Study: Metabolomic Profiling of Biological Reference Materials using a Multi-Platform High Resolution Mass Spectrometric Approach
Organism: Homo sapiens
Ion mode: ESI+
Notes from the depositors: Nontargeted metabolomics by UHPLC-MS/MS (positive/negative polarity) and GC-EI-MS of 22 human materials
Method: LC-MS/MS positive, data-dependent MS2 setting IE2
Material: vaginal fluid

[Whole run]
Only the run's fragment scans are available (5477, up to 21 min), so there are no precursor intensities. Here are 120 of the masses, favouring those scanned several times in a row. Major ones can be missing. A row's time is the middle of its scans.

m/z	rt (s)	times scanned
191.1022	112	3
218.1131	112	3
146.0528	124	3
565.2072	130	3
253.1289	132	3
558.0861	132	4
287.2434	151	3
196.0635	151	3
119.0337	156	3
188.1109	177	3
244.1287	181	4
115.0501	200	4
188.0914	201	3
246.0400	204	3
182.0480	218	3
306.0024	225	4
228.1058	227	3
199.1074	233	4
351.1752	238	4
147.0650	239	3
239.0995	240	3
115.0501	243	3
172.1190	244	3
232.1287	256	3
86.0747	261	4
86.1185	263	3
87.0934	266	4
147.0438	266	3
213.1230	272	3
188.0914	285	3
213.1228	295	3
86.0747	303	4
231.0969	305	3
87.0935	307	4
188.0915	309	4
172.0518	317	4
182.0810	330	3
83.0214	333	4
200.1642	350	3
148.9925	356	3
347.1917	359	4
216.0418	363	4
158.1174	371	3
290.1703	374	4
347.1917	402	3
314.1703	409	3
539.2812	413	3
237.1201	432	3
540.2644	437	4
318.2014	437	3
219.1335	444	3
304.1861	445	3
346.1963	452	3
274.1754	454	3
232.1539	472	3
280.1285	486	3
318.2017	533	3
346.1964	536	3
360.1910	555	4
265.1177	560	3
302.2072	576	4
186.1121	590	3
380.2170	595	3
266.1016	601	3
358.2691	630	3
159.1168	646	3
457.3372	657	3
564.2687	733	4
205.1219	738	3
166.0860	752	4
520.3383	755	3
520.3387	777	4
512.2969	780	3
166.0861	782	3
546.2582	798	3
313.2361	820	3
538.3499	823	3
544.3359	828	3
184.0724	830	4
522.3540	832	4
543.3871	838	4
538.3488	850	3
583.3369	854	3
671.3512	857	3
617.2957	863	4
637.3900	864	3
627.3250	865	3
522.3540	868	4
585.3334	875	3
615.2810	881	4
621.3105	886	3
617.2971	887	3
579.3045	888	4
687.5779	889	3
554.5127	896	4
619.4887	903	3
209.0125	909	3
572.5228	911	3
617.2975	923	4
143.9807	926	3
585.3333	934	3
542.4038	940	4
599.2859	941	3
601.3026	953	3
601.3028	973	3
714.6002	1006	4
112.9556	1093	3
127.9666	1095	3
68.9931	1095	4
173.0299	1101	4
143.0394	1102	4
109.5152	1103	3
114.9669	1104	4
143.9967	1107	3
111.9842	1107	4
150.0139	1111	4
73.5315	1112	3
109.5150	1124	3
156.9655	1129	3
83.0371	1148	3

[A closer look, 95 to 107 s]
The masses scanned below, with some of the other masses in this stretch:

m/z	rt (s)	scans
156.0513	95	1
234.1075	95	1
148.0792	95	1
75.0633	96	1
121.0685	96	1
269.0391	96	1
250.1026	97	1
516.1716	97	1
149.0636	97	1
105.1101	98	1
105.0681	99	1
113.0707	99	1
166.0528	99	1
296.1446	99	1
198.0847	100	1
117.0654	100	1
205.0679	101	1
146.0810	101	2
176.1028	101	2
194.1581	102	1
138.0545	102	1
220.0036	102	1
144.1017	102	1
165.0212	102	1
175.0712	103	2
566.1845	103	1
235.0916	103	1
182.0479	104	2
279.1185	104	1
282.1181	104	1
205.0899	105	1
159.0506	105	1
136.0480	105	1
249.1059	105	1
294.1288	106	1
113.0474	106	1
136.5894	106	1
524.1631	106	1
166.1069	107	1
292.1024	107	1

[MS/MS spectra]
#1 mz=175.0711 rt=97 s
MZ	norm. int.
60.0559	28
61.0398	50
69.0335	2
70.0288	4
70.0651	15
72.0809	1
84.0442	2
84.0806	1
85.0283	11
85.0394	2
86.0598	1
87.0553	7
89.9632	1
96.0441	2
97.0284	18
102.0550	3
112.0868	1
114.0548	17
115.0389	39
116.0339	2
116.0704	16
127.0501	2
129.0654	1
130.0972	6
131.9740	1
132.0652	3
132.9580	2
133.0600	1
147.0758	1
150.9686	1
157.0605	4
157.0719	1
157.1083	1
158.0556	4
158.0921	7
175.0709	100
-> Ion formula C6H11N2O4+; adduct and structure open.
Peak formulas, by exact mass: 175.0709: C6H11N2O4+ precursor; 157.0605: C6H9N2O3+ loss of H2O; 132.0652: C5H10NO3+ loss of HNCO; 127.0501: C5H7N2O2+ loss of CH4O2; 116.0704: C5H10NO2+ loss of CHNO2; 115.0389: C5H7O3+ loss of CH4N2O; 114.0548: C5H8NO2+ loss of CH3NO2; 102.0550: C4H8NO2+ loss of C2H3NO2; 97.0284: C5H5O2+ loss of CH6N2O2; 87.0553: C3H7N2O+ loss of C3H4O3; 85.0394: C3H5N2O+ loss of C3H6O3; 85.0283: C4H5O2+ loss of C2H6N2O2; 70.0651: C4H8N+; 70.0288: C3H4NO+
Structure candidates, most likely first: [(3R,4S,5R)-3,4-dihydroxy-5-(hydroxymethyl)oxolan-2-yl]urea, NC(=O)NC1OC(CO)C(O)C1O as [M+H-H2O]+ 0.18; NC1=NC2OC(CO)C(O)C2O1 as [M+H]+ 0.16; NC1=NC2OCC(O)(CO)C2O1 as [M+H]+ 0.08; NC1=NC2OCC(O)C(O)C2O1 as [M+H]+ 0.05; not listed 0.53

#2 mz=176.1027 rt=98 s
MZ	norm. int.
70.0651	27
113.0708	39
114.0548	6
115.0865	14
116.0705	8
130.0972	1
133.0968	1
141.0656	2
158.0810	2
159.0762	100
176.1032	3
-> [M+H]+, C6H13N3O3, NC(=O)NCCCC(N)C(=O)O, Citrulline [level 2].
Peak formulas, by exact mass: 176.1032: C6H14N3O3+ precursor; 159.0762: C6H11N2O3+ loss of NH3; 141.0656: C6H9N2O2+ loss of H2O + NH3; 133.0968: C5H13N2O2+ loss of HNCO; 116.0705: C5H10NO2+ from *CCCC(N)C(=O)O; 115.0865: C5H11N2O+ loss of CH3NO2; 114.0548: C5H8NO2+ loss of CH6N2O; 113.0708: C5H9N2O+ loss of CH5NO2; 70.0651: C4H8N+

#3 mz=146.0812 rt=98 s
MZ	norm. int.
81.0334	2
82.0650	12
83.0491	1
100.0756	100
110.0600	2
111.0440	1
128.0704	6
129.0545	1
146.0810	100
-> Ion C6H12NO3+, likely [M+H]+ of C6H11NO3; structure open.
Peak formulas, by exact mass: 146.0810: C6H12NO3+ precursor; 128.0704: C6H10NO2+ loss of H2O; 100.0756: C5H10NO+ loss of CH2O2; 82.0650: C5H8N+ loss of CH2O2 + H2O
Structure candidates for C6H11NO3 [M+H]+, most likely first: CN1CC(O)CC1C(=O)O 0.30; O=C(O)C1CCC(O)CN1 0.09; not listed 0.61

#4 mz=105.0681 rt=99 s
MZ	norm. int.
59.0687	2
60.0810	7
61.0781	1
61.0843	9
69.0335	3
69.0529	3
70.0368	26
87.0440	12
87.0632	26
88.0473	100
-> Not annotated.

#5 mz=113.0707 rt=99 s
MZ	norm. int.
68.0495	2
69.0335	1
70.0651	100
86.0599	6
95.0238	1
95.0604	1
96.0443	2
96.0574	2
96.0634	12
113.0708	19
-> Ion formula C5H9N2O+; adduct and structure open. May be an in-source fragment.
Peak formulas, by exact mass: 113.0708: C5H9N2O+ precursor; 86.0599: C4H8NO+ loss of HCN; 70.0651: C4H8N+ loss of HNCO

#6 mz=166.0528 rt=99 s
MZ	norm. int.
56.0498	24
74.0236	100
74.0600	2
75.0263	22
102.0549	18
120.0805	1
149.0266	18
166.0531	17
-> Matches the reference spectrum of Methionine sulfoxide. Formula C5H11NO3S, ion [M+H]+, structure CS(=O)CCC(N)C(=O)O.
Peak formulas, by exact mass: 166.0531: C5H12NO3S+ precursor; 149.0266: C5H9O3S+ loss of NH3; 102.0549: C4H8NO2+ from *CCC(N)C(=O)O; 74.0600: C3H8NO+ loss of C2H4O2S; 74.0236: C2H4NO2+ loss of C3H8OS; 56.0498: C3H6N+

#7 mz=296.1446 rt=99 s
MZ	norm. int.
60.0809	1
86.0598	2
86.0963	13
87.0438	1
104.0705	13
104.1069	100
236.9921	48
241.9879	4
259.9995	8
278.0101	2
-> Ion formula C10H22N3O7+; adduct and structure open. Another ion of the same compound would help confirm this.
Peak formulas, by exact mass: 104.1069: C5H14NO+; 104.0705: C4H10NO2+; 86.0963: C5H12N+

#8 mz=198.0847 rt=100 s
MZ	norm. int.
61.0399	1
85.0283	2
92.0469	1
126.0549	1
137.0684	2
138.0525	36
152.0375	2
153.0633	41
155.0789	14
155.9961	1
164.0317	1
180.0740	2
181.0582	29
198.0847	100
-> Comes out with scan 2, and together they fit one molecule, C6H13N3O3, as [M+H]+ there and [M+Na]+ here. Putatively Citrulline (C6H13N3O3, [M+Na]+): NC(=O)NCCCC(N)C(=O)O.
Peak formulas, by exact mass: 198.0847: C6H13N3NaO3+ precursor; 181.0582: C6H10N2NaO3+ loss of NH3; 180.0740: C6H11N3NaO2+ loss of H2O; 155.0789: C5H12N2NaO2+ loss of HNCO; 153.0633: C5H10N2NaO2+ loss of CH3NO; 138.0525: C5H9NNaO2+ loss of CH4N2O; 137.0684: C5H10N2NaO+ loss of CH3NO2; 92.0469: C4H7NNa+

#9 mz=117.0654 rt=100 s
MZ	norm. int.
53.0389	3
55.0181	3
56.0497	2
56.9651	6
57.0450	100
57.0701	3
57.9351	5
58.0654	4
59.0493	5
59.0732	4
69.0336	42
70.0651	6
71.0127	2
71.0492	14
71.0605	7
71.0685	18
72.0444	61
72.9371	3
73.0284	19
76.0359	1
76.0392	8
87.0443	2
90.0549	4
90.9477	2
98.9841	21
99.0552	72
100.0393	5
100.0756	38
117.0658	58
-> Ion C4H9N2O2+, likely [M+H]+ of C4H8N2O2; structure open.
Peak formulas, by exact mass: 117.0658: C4H9N2O2+ precursor; 100.0393: C4H6NO2+ loss of NH3; 99.0552: C4H7N2O+ loss of H2O; 76.0392: C2H6NO2+ loss of C2H3N; 73.0284: C3H5O2+ loss of CH4N2; 72.0444: C3H6NO+ loss of CH3NO; 71.0605: C3H7N2+ loss of CH2O2; 59.0493: C3H7O+ loss of CH2N2O; 57.0450: C2H5N2+ loss of C2H4O2
Structure candidates for C4H8N2O2 [M+H]+, most likely first: 3-(aminomethylideneamino)propanoic acid, NC=NCCC(=O)O 0.52; not listed 0.48

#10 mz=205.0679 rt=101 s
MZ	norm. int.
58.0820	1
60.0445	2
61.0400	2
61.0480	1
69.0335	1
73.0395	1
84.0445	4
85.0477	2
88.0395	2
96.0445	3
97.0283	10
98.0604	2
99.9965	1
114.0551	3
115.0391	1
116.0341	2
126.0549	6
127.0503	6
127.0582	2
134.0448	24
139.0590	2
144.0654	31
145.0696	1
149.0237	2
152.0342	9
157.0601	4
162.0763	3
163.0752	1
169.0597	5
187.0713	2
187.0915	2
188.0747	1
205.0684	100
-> Ion formula C6H14NaO6+; adduct and structure open. Another ion of the same compound would help confirm this.

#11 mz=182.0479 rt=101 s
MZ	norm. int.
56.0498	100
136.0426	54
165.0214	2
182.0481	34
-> Likely methionine sulfone, CS(=O)(=O)CCC(N)C(=O)O or a close isomer (C5H11NO4S, [M+H]+). Likely class: Carboxylic acids and derivatives.
Peak formulas, by exact mass: 182.0481: C5H12NO4S+ precursor; 136.0426: C4H10NO2S+ loss of CH2O2; 56.0498: C3H6N+
Structure candidates for C5H11NO4S [M+H]+, most likely first: methionine sulfone, CS(=O)(=O)CCC(N)C(=O)O 0.47; not listed 0.53

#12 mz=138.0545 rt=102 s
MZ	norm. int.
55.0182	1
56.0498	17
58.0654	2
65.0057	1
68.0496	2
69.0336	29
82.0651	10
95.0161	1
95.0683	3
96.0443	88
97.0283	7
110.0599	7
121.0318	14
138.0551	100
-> Ion formula C7H8NO2+; adduct and structure open. May be an in-source fragment.
Peak formulas, by exact mass: 138.0551: C7H8NO2+ precursor; 110.0599: C6H8NO+ loss of CO; 97.0283: C5H5O2+ loss of C2H3N; 96.0443: C5H6NO+ loss of C2H2O; 82.0651: C5H8N+ loss of C2O2; 69.0336: C4H5O+ loss of C3H3NO; 56.0498: C3H6N+ loss of C4H2O2

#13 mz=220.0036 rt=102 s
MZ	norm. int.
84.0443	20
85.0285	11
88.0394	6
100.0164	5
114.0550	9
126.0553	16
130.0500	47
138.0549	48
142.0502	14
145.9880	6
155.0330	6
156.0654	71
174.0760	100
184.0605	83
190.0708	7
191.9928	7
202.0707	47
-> Appears at about the same time as scan 11, and together they fit one molecule, C5H11NO4S, as [M+H]+ there and [M+K]+ here. So this ion is probably C5H11KNO4S+.

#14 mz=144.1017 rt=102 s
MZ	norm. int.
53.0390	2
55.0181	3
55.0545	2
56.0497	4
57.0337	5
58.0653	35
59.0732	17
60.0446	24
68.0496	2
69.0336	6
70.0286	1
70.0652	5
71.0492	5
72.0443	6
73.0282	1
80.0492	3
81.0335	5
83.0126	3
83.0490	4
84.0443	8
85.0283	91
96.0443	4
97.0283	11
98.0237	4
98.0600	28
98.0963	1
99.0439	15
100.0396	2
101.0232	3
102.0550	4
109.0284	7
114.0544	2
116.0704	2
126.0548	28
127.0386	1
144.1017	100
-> Ion formula C7H14NO2+; adduct and structure open.
Peak formulas, by exact mass: 144.1017: C7H14NO2+ precursor; 102.0550: C4H8NO2+ loss of C3H6; 99.0439: C5H7O2+ loss of C2H7N; 98.0600: C5H8NO+ loss of C2H6O; 96.0443: C5H6NO+; 85.0283: C4H5O2+ loss of C3H9N; 84.0443: C4H6NO+ loss of C3H8O; 83.0490: C5H7O+ loss of C2H7NO; 81.0335: C5H5O+; 72.0443: C3H6NO+ loss of C4H8O; 71.0492: C4H7O+ loss of C3H7NO; 70.0652: C4H8N+ loss of C3H6O2; 69.0336: C4H5O+ loss of C3H9NO; 60.0446: C2H6NO+ loss of C5H8O; 58.0653: C3H8N+ loss of C4H6O2; 57.0337: C3H5O+ loss of C4H9NO; 56.0497: C3H6N+ loss of C4H8O2
Structure candidates for C7H14NO2 [M]+, most likely first: 4-(trimethylammonio)but-2-enoate, C[N+](C)(C)CC=CC(=O)O 0.46; not listed 0.54

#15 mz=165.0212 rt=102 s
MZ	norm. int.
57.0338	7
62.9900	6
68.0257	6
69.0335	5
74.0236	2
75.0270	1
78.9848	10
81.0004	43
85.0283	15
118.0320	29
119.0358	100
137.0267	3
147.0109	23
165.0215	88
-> Tentative composition C5H9O4S+.

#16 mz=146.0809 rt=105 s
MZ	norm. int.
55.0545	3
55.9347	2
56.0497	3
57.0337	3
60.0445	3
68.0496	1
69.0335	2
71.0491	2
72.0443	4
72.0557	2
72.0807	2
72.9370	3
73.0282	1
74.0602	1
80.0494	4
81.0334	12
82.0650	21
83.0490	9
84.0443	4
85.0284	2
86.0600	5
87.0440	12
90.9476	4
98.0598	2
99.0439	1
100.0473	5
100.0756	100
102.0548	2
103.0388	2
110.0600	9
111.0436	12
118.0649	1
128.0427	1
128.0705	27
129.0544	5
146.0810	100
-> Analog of 2-Amino-4-ethoxy-3-hydroxybutanoic acid (CCOCC(O)C(N)C(=O)O); mass difference -18.0106, -H2O. Ion formula C6H12NO3+. The scaffold is a hypothesis.
Peak formulas, by exact mass: 146.0810: C6H12NO3+ precursor; 129.0544: C6H9O3+ loss of NH3; 128.0705: C6H10NO2+ loss of H2O; 111.0436: C6H7O2+ loss of H2O + NH3; 110.0600: C6H8NO+ loss of 2 H2O; 102.0548: C4H8NO2+ loss of C2H4O; 100.0756: C5H10NO+ loss of CH2O2; 84.0443: C4H6NO+ loss of C2H6O2; 83.0490: C5H7O+ loss of CH5NO2; 82.0650: C5H8N+ loss of CH2O2 + H2O; 81.0334: C5H5O+; 80.0494: C5H6N+; 74.0602: C3H8NO+ loss of C3H4O2; 72.0443: C3H6NO+ loss of C3H6O2; 71.0491: C4H7O+ loss of C2H5NO2; 60.0445: C2H6NO+ loss of C4H6O2; 56.0497: C3H6N+ loss of C3H6O3

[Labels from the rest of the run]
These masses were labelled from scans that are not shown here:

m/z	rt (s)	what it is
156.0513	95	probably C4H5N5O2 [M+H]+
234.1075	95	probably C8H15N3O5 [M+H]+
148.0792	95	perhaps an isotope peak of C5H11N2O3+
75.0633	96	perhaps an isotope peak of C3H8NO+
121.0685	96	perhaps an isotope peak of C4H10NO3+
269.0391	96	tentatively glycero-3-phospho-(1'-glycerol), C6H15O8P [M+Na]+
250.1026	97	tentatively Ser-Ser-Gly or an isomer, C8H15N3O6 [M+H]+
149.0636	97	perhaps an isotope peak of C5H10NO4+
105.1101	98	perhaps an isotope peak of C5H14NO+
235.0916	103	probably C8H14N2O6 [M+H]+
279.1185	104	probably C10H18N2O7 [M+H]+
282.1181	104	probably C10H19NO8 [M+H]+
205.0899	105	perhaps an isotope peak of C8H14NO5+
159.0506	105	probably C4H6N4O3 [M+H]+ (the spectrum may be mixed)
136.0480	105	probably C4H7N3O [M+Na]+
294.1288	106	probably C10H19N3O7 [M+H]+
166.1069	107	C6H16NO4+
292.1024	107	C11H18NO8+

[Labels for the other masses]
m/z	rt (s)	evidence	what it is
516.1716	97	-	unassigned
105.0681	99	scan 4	unassigned
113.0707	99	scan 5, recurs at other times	C5H9N2O+ (perhaps background, or a peak's tail)
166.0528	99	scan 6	putatively Methionine sulfoxide, C5H11NO3S [M+H]+
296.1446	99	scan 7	probably C10H22N3O7+
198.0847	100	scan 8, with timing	probably [M+Na]+ of the molecule that gives 176.1028 (putatively Citrulline)
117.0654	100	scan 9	probably C4H8N2O2 [M+H]+
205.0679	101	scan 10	probably C6H14NaO6+
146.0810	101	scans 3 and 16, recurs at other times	probably C6H11NO3 [M+H]+ (perhaps background, or a peak's tail)
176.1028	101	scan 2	putatively Citrulline, C6H13N3O3 [M+H]+
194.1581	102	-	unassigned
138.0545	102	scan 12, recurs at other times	C7H8NO2+ (perhaps background, or a peak's tail)
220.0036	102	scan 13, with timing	probably [M+K]+ of the molecule that gives 182.0479 (likely methionine sulfone or an isomer)
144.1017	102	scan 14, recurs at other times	C7H14NO2+ (perhaps background, or a peak's tail)
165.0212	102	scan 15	tentatively C5H9O4S+
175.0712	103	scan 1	C6H11N2O4+
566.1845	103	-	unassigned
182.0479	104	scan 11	likely methionine sulfone or an isomer, C5H11NO4S [M+H]+
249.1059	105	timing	probably [2M+Na]+ of the molecule that gives 136.0480 (C4H7N3O)
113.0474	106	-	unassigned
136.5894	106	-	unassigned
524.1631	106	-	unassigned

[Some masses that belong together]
- At 101 s, 2 masses probably come from one molecule, putatively Citrulline (C6H13N3O3): 176.1028 [M+H]+ and 198.0847 [M+Na]+.
- At 104 s, 2 masses probably come from one molecule, likely methionine sulfone or an isomer (C5H11NO4S): 182.0479 [M+H]+ and 220.0036 [M+K]+.
- At 105 s, 2 masses probably come from one molecule, C4H7N3O: 136.0480 [M+Na]+ and 249.1059 [2M+Na]+.